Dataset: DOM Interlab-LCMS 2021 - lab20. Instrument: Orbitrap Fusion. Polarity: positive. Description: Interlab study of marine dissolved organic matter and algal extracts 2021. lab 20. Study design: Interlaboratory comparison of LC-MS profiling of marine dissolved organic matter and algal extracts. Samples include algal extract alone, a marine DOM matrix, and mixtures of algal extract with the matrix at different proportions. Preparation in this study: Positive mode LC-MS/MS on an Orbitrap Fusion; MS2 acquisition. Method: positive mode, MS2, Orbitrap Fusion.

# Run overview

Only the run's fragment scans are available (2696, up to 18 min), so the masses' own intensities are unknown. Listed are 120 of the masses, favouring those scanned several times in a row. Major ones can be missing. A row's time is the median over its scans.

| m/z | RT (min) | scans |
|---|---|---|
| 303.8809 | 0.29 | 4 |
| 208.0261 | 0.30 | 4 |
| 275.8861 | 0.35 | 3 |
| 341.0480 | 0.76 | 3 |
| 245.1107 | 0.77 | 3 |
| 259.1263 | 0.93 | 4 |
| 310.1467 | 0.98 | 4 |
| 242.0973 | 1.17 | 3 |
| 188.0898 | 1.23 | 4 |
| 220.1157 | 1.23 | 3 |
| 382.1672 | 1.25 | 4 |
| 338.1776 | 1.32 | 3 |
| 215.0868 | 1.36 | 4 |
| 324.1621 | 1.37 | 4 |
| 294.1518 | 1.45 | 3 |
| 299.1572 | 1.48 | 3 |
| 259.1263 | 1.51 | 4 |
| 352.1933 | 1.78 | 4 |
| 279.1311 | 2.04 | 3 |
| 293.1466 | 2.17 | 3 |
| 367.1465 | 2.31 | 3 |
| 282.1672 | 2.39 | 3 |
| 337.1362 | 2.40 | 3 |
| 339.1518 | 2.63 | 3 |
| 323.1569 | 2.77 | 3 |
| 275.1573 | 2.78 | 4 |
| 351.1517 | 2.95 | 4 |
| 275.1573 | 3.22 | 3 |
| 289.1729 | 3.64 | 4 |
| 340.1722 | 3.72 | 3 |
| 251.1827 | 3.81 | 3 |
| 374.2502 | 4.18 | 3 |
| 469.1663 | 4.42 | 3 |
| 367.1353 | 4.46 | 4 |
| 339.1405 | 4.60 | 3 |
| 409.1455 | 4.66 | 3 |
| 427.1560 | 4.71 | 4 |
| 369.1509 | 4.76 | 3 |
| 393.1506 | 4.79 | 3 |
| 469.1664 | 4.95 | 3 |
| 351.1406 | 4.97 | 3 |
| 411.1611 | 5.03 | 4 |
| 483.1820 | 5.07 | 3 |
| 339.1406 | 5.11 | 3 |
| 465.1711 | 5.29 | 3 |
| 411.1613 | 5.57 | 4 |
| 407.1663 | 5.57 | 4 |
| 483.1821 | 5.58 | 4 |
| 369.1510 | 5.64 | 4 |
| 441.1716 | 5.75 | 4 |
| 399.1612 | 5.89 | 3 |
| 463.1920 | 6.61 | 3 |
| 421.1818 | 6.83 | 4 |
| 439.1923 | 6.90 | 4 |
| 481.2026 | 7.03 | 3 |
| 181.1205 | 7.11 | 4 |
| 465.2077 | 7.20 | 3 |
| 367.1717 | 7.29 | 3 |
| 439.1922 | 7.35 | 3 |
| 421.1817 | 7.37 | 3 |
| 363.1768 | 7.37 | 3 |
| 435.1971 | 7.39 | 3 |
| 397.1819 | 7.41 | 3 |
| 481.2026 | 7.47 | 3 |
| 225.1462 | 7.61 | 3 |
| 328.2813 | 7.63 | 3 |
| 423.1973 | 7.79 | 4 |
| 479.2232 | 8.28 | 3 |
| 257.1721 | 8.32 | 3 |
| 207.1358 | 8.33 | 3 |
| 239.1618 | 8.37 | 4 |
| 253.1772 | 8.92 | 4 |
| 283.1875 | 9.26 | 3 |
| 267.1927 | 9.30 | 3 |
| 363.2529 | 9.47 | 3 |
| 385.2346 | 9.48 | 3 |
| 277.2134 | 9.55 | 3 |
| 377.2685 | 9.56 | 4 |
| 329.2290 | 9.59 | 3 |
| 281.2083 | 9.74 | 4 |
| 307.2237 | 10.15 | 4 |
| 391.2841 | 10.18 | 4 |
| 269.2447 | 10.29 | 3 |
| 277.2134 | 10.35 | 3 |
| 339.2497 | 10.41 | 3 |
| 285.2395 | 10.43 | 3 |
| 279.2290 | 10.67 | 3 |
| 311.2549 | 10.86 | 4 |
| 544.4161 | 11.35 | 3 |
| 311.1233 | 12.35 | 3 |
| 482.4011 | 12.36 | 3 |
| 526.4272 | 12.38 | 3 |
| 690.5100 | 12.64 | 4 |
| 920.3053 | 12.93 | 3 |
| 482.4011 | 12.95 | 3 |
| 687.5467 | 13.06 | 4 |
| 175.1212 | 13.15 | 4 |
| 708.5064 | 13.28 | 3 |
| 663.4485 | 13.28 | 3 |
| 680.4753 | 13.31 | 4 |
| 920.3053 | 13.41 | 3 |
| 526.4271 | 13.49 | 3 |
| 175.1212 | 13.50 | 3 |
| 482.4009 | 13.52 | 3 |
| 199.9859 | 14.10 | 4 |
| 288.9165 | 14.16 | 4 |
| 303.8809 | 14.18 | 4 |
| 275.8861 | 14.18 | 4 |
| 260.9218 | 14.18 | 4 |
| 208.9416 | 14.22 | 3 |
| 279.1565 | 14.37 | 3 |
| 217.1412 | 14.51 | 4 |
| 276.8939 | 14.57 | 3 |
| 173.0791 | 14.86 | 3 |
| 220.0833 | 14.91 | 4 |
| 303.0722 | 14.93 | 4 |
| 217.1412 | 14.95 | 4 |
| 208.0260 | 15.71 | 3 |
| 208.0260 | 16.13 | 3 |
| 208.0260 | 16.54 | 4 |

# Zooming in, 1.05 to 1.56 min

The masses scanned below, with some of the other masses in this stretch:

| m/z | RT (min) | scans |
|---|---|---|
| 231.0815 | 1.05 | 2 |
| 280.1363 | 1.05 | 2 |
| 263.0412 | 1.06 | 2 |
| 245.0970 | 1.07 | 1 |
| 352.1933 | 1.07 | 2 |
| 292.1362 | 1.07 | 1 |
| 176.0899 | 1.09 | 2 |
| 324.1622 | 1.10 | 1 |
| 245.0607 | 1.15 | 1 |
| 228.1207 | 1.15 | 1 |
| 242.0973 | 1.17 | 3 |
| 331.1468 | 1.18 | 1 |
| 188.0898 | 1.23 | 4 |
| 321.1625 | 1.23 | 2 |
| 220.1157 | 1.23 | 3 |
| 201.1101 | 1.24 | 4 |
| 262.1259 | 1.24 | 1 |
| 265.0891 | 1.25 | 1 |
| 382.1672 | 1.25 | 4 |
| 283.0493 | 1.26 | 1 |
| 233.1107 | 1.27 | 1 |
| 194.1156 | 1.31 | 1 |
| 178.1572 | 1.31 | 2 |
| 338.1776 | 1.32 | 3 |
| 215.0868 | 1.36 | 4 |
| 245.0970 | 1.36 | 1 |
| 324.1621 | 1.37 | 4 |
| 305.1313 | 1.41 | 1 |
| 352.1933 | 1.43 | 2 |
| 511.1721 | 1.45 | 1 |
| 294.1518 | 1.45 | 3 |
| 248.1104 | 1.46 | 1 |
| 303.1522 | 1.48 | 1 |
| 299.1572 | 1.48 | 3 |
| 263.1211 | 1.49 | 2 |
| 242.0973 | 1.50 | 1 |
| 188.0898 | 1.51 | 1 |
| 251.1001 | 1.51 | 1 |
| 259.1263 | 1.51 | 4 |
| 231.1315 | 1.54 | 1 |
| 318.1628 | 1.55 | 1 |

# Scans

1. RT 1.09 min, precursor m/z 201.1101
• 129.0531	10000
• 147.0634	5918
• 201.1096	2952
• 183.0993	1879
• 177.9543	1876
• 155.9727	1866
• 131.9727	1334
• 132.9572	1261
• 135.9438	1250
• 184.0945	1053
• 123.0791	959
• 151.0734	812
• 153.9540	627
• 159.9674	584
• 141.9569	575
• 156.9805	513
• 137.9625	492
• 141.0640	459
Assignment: C10H17O4+; most likely C10H16O4 as [M+H]+. No structure assigned.
Assigned peaks: 123.0791 C8H11O+ loss of C2H6O3 | 129.0531 C6H9O3+ loss of C4H8O | 147.0634 C6H11O4+ loss of C4H6 | 151.0734 C9H11O2+ | 183.0993 C10H15O3+ loss of H2O | 201.1096 precursor

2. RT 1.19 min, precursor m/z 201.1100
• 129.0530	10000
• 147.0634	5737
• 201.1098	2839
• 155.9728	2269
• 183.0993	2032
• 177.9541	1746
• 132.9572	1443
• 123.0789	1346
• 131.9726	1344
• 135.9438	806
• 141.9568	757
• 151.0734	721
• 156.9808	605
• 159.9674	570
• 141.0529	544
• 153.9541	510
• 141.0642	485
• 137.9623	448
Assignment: C10H17O4+; most likely C10H16O4 as [M+H]+. No structure assigned.
Assigned peaks: 123.0789 C8H11O+ loss of C2H6O3 | 129.0530 C6H9O3+ loss of C4H8O | 141.0529 C7H9O3+ loss of C3H8O | 147.0634 C6H11O4+ loss of C4H6 | 151.0734 C9H11O2+ | 183.0993 C10H15O3+ loss of H2O | 201.1098 precursor

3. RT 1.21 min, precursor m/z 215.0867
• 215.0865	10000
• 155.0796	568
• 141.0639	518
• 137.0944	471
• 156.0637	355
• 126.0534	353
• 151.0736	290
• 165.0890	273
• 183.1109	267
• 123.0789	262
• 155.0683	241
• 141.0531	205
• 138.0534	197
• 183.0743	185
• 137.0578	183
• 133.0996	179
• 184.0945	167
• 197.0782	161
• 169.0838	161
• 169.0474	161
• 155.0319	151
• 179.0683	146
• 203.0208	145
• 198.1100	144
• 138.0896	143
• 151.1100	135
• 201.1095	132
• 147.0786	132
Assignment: Best ion formula, uncertain: C8H16NaO5+. This spectrum alone may not be enough to confirm it.

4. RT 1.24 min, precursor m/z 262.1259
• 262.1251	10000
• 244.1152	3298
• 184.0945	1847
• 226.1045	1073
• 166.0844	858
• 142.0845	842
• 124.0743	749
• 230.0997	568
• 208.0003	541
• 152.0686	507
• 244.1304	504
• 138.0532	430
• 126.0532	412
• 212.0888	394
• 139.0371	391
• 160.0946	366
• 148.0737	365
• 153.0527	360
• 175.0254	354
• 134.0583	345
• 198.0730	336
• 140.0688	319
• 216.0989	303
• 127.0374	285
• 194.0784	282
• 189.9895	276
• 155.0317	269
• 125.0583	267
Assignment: C11H20NO6+; most likely C11H19NO6 as [M+H]+. No structure assigned.
Assigned peaks: 124.0743 C7H10NO+ loss of C4H10O5 | 125.0583 C7H9O2+ loss of C4H11NO4 | 126.0532 C6H8NO2+ loss of C5H12O4 | 127.0374 C6H7O3+ loss of C5H13NO3 | 134.0583 C8H8NO+ | 138.0532 C7H8NO2+ | 139.0371 C7H7O3+ | 140.0688 C7H10NO2+ loss of C4H10O4 | 142.0845 C7H12NO2+ loss of C4H8O4 | 148.0737 C9H10NO+ | 152.0686 C8H10NO2+ | 153.0527 C8H9O3+ | 160.0946 C7H14NO3+ loss of C4H6O3 | 166.0844 C9H12NO2+ | 184.0945 C9H14NO3+ loss of C2H6O3 | 194.0784 C10H12NO3+ | 198.0730 C9H12NO4+ | 212.0888 C10H14NO4+ | 226.1045 C11H16NO4+ loss of 2 H2O | 230.0997 C10H16NO5+ loss of CH4O | 244.1152 C11H18NO5+ loss of H2O | 262.1251 precursor

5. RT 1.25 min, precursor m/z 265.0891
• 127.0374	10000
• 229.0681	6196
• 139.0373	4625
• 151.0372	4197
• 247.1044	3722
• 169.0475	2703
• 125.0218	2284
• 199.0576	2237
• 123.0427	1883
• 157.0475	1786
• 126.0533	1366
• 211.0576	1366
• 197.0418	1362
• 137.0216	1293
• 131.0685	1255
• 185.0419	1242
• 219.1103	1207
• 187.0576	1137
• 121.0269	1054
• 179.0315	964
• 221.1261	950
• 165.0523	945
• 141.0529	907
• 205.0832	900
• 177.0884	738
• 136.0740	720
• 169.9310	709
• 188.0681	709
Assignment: C10H17O8+; most likely C10H16O8 as [M+H]+. No structure assigned.
Ranked candidates for C10H16O8 [M+H]+: COC(=O)C1=CC(O)C(O)C(C(O)C(O)CO)O1: 0.10 | none of these: 0.90
Assigned peaks: 121.0269 C7H5O2+ | 123.0427 C7H7O2+ | 125.0218 C6H5O3+ | 127.0374 C6H7O3+ loss of C4H10O5 | 131.0685 C6H11O3+ loss of C4H6O5 | 137.0216 C7H5O3+ | 139.0373 C7H7O3+ | 141.0529 C7H9O3+ loss of C3H8O5 | 151.0372 C8H7O3+ | 157.0475 C7H9O4+ loss of C3H8O4 | 165.0523 C9H9O3+ | 169.0475 C8H9O4+ | 179.0315 C9H7O4+ | 185.0419 C8H9O5+ | 187.0576 C8H11O5+ loss of C2H6O3 | 197.0418 C9H9O5+ | 199.0576 C9H11O5+ | 211.0576 C10H11O5+ loss of 3 H2O | 229.0681 C10H13O6+ loss of 2 H2O

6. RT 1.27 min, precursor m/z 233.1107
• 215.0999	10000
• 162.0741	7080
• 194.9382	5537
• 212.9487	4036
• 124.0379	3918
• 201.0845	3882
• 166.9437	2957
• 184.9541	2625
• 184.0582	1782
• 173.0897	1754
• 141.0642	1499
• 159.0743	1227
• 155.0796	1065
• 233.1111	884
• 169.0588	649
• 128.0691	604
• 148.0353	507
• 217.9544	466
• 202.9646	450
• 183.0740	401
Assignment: C9H17N2O5+; most likely C9H16N2O5 as [M+H]+. No structure assigned. Likely class: Carboxylic acids and derivatives.
Assigned peaks: 124.0379 C6H6NO2+ | 128.0691 C6H10NO2+ loss of C3H7NO3 | 141.0642 C6H9N2O2+ loss of C3H8O3 | 155.0796 C7H11N2O2+ loss of C2H6O3 | 159.0743 C6H11N2O3+ loss of C3H6O2 | 162.0741 C6H12NO4+ loss of C3H5NO | 169.0588 C7H9N2O3+ | 173.0897 C7H13N2O3+ loss of C2H4O2 | 183.0740 C8H11N2O3+ | 184.0582 C8H10NO4+ | 201.0845 C8H13N2O4+ loss of CH4O | 215.0999 C9H15N2O4+ loss of H2O | 233.1111 precursor

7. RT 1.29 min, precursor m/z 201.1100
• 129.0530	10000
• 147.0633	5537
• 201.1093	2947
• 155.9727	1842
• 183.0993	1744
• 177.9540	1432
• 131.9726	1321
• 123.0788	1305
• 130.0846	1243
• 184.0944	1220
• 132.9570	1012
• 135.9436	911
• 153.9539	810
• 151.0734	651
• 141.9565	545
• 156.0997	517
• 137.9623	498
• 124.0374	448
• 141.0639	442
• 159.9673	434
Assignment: C10H17O4+; most likely C10H16O4 as [M+H]+. No structure assigned.
Assigned peaks: 123.0788 C8H11O+ loss of C2H6O3 | 129.0530 C6H9O3+ loss of C4H8O | 147.0633 C6H11O4+ loss of C4H6 | 151.0734 C9H11O2+ | 183.0993 C10H15O3+ loss of H2O | 201.1093 precursor

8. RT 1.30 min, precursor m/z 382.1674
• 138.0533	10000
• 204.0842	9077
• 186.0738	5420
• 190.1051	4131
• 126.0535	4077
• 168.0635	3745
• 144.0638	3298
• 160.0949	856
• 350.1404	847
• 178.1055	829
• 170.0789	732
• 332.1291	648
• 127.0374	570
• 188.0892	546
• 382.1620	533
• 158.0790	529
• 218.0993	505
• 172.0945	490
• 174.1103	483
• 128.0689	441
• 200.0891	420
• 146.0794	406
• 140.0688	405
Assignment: Tentatively alpha-Fucp-(1->3)-GlcpNAcOMe, COC1OC(CO)C(O)C(OC2OC(C)C(O)C(O)C2O)C1NC(C)=O or a related isomer (C15H27NO10, [M+H]+). Likely class: Organooxygen compounds.
Ranked candidates for C15H27NO10 [M+H]+: alpha-Fucp-(1->3)-GlcpNAcOMe, COC1OC(CO)C(O)C(OC2OC(C)C(O)C(O)C2O)C1NC(C)=O: 0.14 | COC1OC(CO)C(OC2OC(C)C(O)C(O)C2O)C(O)C1NC(C)=O: 0.04 | COC1OC(COC2OC(C)C(O)C(O)C2O)C(O)C(O)C1NC(C)=O: 0.03 | none of these: 0.79
Assigned peaks: 126.0535 C6H8NO2+ | 127.0374 C6H7O3+ | 128.0689 C6H10NO2+ | 138.0533 C7H8NO2+ | 140.0688 C7H10NO2+ | 144.0638 C6H10NO3+ | 146.0794 C6H12NO3+ | 158.0790 C7H12NO3+ | 160.0949 C7H14NO3+ | 168.0635 C8H10NO3+ | 170.0789 C8H12NO3+ | 172.0945 C8H14NO3+ | 174.1103 C8H16NO3+ | 178.1055 C7H16NO4+ | 186.0738 C8H12NO4+ loss of C7H16O6 | 188.0892 C8H14NO4+ loss of C7H14O6 | 190.1051 C8H16NO4+ loss of C7H12O6 | 200.0891 C9H14NO4+ loss of C6H14O6 | 204.0842 C8H14NO5+ loss of C7H14O5 | 218.0993 C9H16NO5+ loss of C6H12O5 | 332.1291 C14H22NO8+ | 350.1404 C14H24NO9+ loss of CH4O | 382.1620 precursor

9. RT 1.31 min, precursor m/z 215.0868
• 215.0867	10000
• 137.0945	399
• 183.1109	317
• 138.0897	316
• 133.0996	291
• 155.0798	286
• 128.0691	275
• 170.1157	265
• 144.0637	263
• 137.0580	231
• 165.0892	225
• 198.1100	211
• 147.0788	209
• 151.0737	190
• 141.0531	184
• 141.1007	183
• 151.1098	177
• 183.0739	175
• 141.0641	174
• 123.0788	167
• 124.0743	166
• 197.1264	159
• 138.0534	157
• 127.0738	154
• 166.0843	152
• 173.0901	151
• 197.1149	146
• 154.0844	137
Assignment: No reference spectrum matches. No confident formula. By mass alone: 173.0901 C7H13N2O3+, 155.0798 C7H11N2O2+, 144.0637 C6H10NO3+, 141.1007 C7H13N2O+, 141.0641 C6H9N2O2+, 141.0531 C7H9O3+, 138.0897 C8H12NO+, 138.0534 C7H8NO2+.

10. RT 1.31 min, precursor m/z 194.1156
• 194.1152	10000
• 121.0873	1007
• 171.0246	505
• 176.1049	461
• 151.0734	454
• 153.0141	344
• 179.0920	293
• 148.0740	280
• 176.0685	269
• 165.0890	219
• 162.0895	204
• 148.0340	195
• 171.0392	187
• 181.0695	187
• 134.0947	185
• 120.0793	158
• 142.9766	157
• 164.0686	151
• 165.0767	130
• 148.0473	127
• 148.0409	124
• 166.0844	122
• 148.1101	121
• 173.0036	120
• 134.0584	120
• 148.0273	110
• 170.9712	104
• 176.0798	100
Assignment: Composition C11H16NO2+; not identified further.
Assigned peaks: 120.0793 C8H10N+ loss of C3H6O2 | 121.0873 C8H11N+• | 134.0584 C8H8NO+ loss of C3H8O | 134.0947 C9H12N+ loss of C2H4O2 | 148.0740 C9H10NO+ loss of C2H6O | 148.1101 C10H14N+ loss of CH2O2 | 151.0734 C9H11O2+ loss of C2H5N | 162.0895 C10H12NO+ loss of CH4O | 164.0686 C9H10NO2+ loss of C2H6 | 165.0767 C9H11NO2+• | 165.0890 C10H13O2+ loss of CH3N | 166.0844 C9H12NO2+ loss of C2H4 | 176.1049 C11H14NO+ loss of H2O | 179.0920 C10H13NO2+• | 194.1152 precursor

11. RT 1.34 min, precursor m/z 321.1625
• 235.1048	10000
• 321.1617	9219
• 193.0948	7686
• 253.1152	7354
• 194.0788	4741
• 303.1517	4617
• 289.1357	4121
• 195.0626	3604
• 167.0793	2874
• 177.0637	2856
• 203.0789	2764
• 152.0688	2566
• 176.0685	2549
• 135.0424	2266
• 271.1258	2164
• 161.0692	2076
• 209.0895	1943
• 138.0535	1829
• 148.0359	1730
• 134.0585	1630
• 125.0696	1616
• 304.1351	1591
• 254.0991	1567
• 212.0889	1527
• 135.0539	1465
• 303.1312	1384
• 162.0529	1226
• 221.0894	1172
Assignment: C13H25N2O7+; most likely C13H24N2O7 as [M+H]+. No structure assigned.
Assigned peaks: 125.0696 C6H9N2O+ loss of C7H16O6 | 134.0585 C8H8NO+ | 135.0424 C8H7O2+ | 135.0539 C7H7N2O+ | 138.0535 C7H8NO2+ | 152.0688 C8H10NO2+ | 161.0692 C9H9N2O+ | 162.0529 C9H8NO2+ | 167.0793 C8H11N2O2+ | 176.0685 C10H10NO2+ | 193.0948 C10H13N2O2+ | 194.0788 C10H12NO3+ | 195.0626 C10H11O4+ | 203.0789 C11H11N2O2+ | 209.0895 C10H13N2O3+ | 212.0889 C10H14NO4+ | 221.0894 C11H13N2O3+ | 235.1048 C12H15N2O3+ | 253.1152 C12H17N2O4+ | 254.0991 C12H16NO5+ | 271.1258 C12H19N2O5+ | 289.1357 C12H21N2O6+ loss of CH4O | 303.1517 C13H23N2O6+ loss of H2O | 304.1351 C13H22NO7+ loss of NH3 | 321.1617 precursor

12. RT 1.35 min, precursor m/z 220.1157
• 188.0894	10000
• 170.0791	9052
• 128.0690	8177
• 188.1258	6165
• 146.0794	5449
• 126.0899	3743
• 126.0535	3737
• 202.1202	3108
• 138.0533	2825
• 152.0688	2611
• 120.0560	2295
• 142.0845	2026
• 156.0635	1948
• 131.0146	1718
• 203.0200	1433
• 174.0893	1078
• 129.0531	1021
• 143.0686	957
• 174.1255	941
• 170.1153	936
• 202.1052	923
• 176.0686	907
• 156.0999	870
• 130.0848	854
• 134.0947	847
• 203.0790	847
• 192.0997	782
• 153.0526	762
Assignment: C9H18NO5+; most likely C9H17NO5 as [M+H]+. No structure assigned.
Assigned peaks: 120.0560 C8H8O+• | 126.0535 C6H8NO2+ | 126.0899 C7H12NO+ loss of C2H6O4 | 128.0690 C6H10NO2+ loss of C3H8O3 | 129.0531 C6H9O3+ loss of C3H9NO2 | 130.0848 C6H12NO2+ loss of C3H6O3 | 138.0533 C7H8NO2+ | 142.0845 C7H12NO2+ loss of C2H6O3 | 143.0686 C7H11O3+ loss of C2H7NO2 | 146.0794 C6H12NO3+ loss of C3H6O2 | 152.0688 C8H10NO2+ | 153.0526 C8H9O3+ | 156.0635 C7H10NO3+ | 156.0999 C8H14NO2+ loss of CH2O2 + H2O | 170.0791 C8H12NO3+ | 188.0894 C8H14NO4+ loss of CH4O | 202.1052 C9H16NO4+ loss of H2O

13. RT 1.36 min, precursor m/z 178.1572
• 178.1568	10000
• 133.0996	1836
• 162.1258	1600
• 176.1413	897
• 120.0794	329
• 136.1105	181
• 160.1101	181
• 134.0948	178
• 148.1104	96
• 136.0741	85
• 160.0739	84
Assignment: C12H20N+; most likely C12H19N as [M+H]+. No structure assigned. Likely class: Benzene and substituted derivatives.
Ranked candidates for C12H19N [M+H]+: 2,6-Diisopropylaniline, CC(C)c1cccc(C(C)C)c1N: 0.31 | none of these: 0.69
Assigned peaks: 120.0794 C8H10N+ loss of C4H10 | 133.0996 C10H13+ loss of C2H7N | 134.0948 C9H12N+ loss of C3H8 | 136.1105 C9H14N+ loss of C3H6 | 148.1104 C10H14N+ loss of C2H6 | 162.1258 C11H16N+ loss of CH4 | 178.1568 precursor

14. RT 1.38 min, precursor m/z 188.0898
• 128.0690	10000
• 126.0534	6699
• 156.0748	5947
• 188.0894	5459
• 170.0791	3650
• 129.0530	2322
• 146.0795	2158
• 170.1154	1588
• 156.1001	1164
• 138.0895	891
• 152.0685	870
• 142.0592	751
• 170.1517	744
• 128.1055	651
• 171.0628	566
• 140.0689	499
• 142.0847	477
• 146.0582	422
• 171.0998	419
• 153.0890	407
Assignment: Composition C8H14NO4+; not identified further.
Assigned peaks: 126.0534 C6H8NO2+ loss of C2H6O2 | 128.0690 C6H10NO2+ loss of C2H4O2 | 129.0530 C6H9O3+ loss of C2H5NO | 140.0689 C7H10NO2+ loss of CH4O2 | 142.0847 C7H12NO2+ loss of CH2O2 | 146.0795 C6H12NO3+ loss of C2H2O | 152.0685 C8H10NO2+ loss of 2 H2O | 170.0791 C8H12NO3+ loss of H2O | 171.0628 C8H11O4+ loss of NH3 | 188.0894 precursor

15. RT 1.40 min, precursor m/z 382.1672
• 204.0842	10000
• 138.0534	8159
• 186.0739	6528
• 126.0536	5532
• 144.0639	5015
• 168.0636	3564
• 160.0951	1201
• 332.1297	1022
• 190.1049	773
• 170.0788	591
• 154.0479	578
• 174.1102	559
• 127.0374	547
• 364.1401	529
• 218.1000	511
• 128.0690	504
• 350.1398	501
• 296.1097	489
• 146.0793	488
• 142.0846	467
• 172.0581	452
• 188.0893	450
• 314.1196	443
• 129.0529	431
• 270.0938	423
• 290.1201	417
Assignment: Tentatively alpha-Fucp-(1->3)-GlcpNAcOMe, COC1OC(CO)C(O)C(OC2OC(C)C(O)C(O)C2O)C1NC(C)=O or a related isomer (C15H27NO10, [M+H]+). Likely class: Organooxygen compounds.
Ranked candidates for C15H27NO10 [M+H]+: alpha-Fucp-(1->3)-GlcpNAcOMe, COC1OC(CO)C(O)C(OC2OC(C)C(O)C(O)C2O)C1NC(C)=O: 0.14 | COC1OC(CO)C(OC2OC(C)C(O)C(O)C2O)C(O)C1NC(C)=O: 0.04 | COC1OC(COC2OC(C)C(O)C(O)C2O)C(O)C(O)C1NC(C)=O: 0.03 | none of these: 0.79
Assigned peaks: 126.0536 C6H8NO2+ | 127.0374 C6H7O3+ | 128.0690 C6H10NO2+ | 129.0529 C6H9O3+ | 138.0534 C7H8NO2+ | 142.0846 C7H12NO2+ | 144.0639 C6H10NO3+ | 146.0793 C6H12NO3+ | 154.0479 C7H8NO3+ | 160.0951 C7H14NO3+ | 168.0636 C8H10NO3+ | 170.0788 C8H12NO3+ | 172.0581 C7H10NO4+ | 174.1102 C8H16NO3+ | 186.0739 C8H12NO4+ loss of C7H16O6 | 188.0893 C8H14NO4+ loss of C7H14O6 | 190.1049 C8H16NO4+ loss of C7H12O6 | 204.0842 C8H14NO5+ loss of C7H14O5 | 218.1000 C9H16NO5+ loss of C6H12O5 | 270.0938 C12H16NO6+ | 290.1201 C12H20NO7+ loss of C3H8O3 | 296.1097 C14H18NO6+ | 314.1196 C14H20NO7+ | 332.1297 C14H22NO8+ | 350.1398 C14H24NO9+ loss of CH4O

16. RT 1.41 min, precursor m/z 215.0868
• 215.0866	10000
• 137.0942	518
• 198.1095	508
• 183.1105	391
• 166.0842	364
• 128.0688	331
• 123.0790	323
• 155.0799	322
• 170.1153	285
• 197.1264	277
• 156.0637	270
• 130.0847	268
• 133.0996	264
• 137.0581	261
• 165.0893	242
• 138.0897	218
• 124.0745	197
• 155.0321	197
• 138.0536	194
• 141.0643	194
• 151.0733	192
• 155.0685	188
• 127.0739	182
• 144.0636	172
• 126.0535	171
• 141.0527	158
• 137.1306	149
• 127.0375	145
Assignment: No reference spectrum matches. No confident formula. By mass alone: 156.0637 C7H10NO3+, 155.0799 C7H11N2O2+, 155.0321 C7H7O4+, 144.0636 C6H10NO3+, 141.0643 C6H9N2O2+, 141.0527 C7H9O3+, 138.0897 C8H12NO+, 138.0536 C7H8NO2+.

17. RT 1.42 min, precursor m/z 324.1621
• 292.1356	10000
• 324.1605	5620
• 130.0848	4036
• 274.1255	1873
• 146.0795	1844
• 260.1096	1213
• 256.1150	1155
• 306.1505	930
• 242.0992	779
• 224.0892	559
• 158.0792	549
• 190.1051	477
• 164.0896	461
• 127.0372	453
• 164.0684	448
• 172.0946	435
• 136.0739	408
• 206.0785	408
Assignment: Composition C13H26NO8+; not identified further. Likely class: Organooxygen compounds.
Assigned peaks: 127.0372 C6H7O3+ | 130.0848 C6H12NO2+ loss of C7H14O6 | 136.0739 C8H10NO+ | 146.0795 C6H12NO3+ loss of C7H14O5 | 158.0792 C7H12NO3+ loss of C6H14O5 | 164.0684 C9H10NO2+ | 164.0896 C6H14NO4+ loss of C7H12O4 | 172.0946 C8H14NO3+ loss of C5H12O5 | 190.1051 C8H16NO4+ loss of C5H10O4 | 206.0785 C11H12NO3+ | 224.0892 C11H14NO4+ | 242.0992 C11H16NO5+ | 256.1150 C12H18NO5+ | 260.1096 C11H18NO6+ | 274.1255 C12H20NO6+ | 292.1356 C12H22NO7+ loss of CH4O | 306.1505 C13H24NO7+ loss of H2O | 324.1605 precursor

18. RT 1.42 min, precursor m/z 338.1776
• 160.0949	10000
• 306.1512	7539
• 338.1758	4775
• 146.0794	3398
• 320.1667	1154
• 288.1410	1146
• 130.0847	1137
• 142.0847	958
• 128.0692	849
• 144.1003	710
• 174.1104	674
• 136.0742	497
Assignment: Composition C14H28NO8+; not identified further. Likely class: Organooxygen compounds.
Assigned peaks: 128.0692 C6H10NO2+ | 130.0847 C6H12NO2+ | 136.0742 C8H10NO+ | 142.0847 C7H12NO2+ loss of C7H16O6 | 144.1003 C7H14NO2+ loss of C7H14O6 | 146.0794 C6H12NO3+ loss of C8H16O5 | 160.0949 C7H14NO3+ loss of C7H14O5 | 174.1104 C8H16NO3+ loss of C6H12O5 | 288.1410 C13H22NO6+ | 306.1512 C13H24NO7+ loss of CH4O | 320.1667 C14H26NO7+ loss of H2O | 338.1758 precursor

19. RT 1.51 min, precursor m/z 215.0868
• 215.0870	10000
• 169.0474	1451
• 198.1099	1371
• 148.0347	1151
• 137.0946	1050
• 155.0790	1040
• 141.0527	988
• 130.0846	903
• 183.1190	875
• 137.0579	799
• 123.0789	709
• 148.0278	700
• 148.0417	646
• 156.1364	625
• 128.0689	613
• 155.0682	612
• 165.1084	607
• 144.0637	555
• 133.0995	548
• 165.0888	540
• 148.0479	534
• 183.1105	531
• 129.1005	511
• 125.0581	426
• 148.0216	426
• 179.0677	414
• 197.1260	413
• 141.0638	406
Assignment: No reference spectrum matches. No confident formula. By mass alone: 169.0474 C8H9O4+, 144.0637 C6H10NO3+, 141.0638 C6H9N2O2+, 141.0527 C7H9O3+.

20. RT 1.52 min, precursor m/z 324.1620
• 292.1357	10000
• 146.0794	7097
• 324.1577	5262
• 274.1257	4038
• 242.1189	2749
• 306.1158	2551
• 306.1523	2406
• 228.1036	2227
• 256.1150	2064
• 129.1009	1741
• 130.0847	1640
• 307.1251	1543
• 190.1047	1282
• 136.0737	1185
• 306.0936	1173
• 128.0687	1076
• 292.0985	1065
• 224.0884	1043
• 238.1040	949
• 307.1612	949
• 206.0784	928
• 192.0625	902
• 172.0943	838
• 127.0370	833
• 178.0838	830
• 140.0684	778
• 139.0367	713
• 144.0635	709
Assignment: C13H26NO8+; most likely C13H25NO8 as [M+H]+. No structure assigned.
Assigned peaks: 127.0370 C6H7O3+ | 128.0687 C6H10NO2+ loss of C7H16O6 | 130.0847 C6H12NO2+ loss of C7H14O6 | 136.0737 C8H10NO+ | 139.0367 C7H7O3+ | 140.0684 C7H10NO2+ | 144.0635 C6H10NO3+ loss of C7H16O5 | 146.0794 C6H12NO3+ loss of C7H14O5 | 172.0943 C8H14NO3+ loss of C5H12O5 | 178.0838 C10H12NO2+ | 190.1047 C8H16NO4+ loss of C5H10O4 | 192.0625 C10H10NO3+ | 206.0784 C11H12NO3+ | 224.0884 C11H14NO4+ | 238.1040 C12H16NO4+ | 256.1150 C12H18NO5+ | 274.1257 C12H20NO6+ | 292.1357 C12H22NO7+ loss of CH4O | 324.1577 precursor

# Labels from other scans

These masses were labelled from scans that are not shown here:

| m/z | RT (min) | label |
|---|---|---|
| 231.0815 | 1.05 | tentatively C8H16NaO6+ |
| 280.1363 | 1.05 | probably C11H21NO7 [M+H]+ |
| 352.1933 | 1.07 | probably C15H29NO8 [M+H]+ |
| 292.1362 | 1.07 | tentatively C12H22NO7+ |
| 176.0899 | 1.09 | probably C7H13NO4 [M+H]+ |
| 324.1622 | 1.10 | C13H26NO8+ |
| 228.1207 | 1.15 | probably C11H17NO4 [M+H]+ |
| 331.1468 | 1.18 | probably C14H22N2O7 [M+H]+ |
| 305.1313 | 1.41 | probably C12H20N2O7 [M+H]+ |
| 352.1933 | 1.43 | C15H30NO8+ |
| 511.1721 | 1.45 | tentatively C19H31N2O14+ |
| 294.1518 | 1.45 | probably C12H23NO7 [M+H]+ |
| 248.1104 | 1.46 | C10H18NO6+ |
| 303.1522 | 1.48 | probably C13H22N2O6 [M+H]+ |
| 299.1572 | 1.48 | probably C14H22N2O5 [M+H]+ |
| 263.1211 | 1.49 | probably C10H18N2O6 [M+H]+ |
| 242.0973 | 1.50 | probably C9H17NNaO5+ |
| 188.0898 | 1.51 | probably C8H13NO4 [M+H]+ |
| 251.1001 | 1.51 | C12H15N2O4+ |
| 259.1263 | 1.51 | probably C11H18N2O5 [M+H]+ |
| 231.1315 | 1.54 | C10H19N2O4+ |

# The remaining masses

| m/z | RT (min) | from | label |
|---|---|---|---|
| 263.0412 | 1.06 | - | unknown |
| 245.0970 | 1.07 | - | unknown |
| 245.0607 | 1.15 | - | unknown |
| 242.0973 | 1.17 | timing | probably [M+Na]+ of the molecule that gives 220.1157 (C9H17NO5) |
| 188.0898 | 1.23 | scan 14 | C8H14NO4+ |
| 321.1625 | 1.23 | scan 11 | probably C13H24N2O7 [M+H]+ |
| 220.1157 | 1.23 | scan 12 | probably C9H17NO5 [M+H]+ |
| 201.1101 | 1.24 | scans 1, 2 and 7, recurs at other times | probably C10H16O4 [M+H]+ (perhaps background, or a peak's tail) |
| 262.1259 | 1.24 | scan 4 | probably C11H19NO6 [M+H]+ |
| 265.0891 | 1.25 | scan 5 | probably C10H16O8 [M+H]+ |
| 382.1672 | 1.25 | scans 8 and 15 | tentatively alpha-Fucp-(1->3)-GlcpNAcOMe or an isomer, C15H27NO10 [M+H]+ |
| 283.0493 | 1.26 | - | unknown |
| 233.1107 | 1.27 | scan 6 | probably C9H16N2O5 [M+H]+ |
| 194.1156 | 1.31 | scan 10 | C11H16NO2+ |
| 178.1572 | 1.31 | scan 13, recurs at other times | probably C12H19N [M+H]+ (perhaps background, or a peak's tail) |
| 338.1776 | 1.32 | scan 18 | C14H28NO8+ |
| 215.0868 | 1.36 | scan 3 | tentatively C8H16NaO5+ |
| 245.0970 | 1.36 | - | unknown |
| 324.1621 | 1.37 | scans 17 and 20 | probably C13H25NO8 [M+H]+ |
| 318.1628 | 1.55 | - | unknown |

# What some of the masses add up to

- At 1.23 min, 2 masses probably come from one molecule, C9H17NO5: 220.1157 [M+H]+ and 242.0973 [M+Na]+.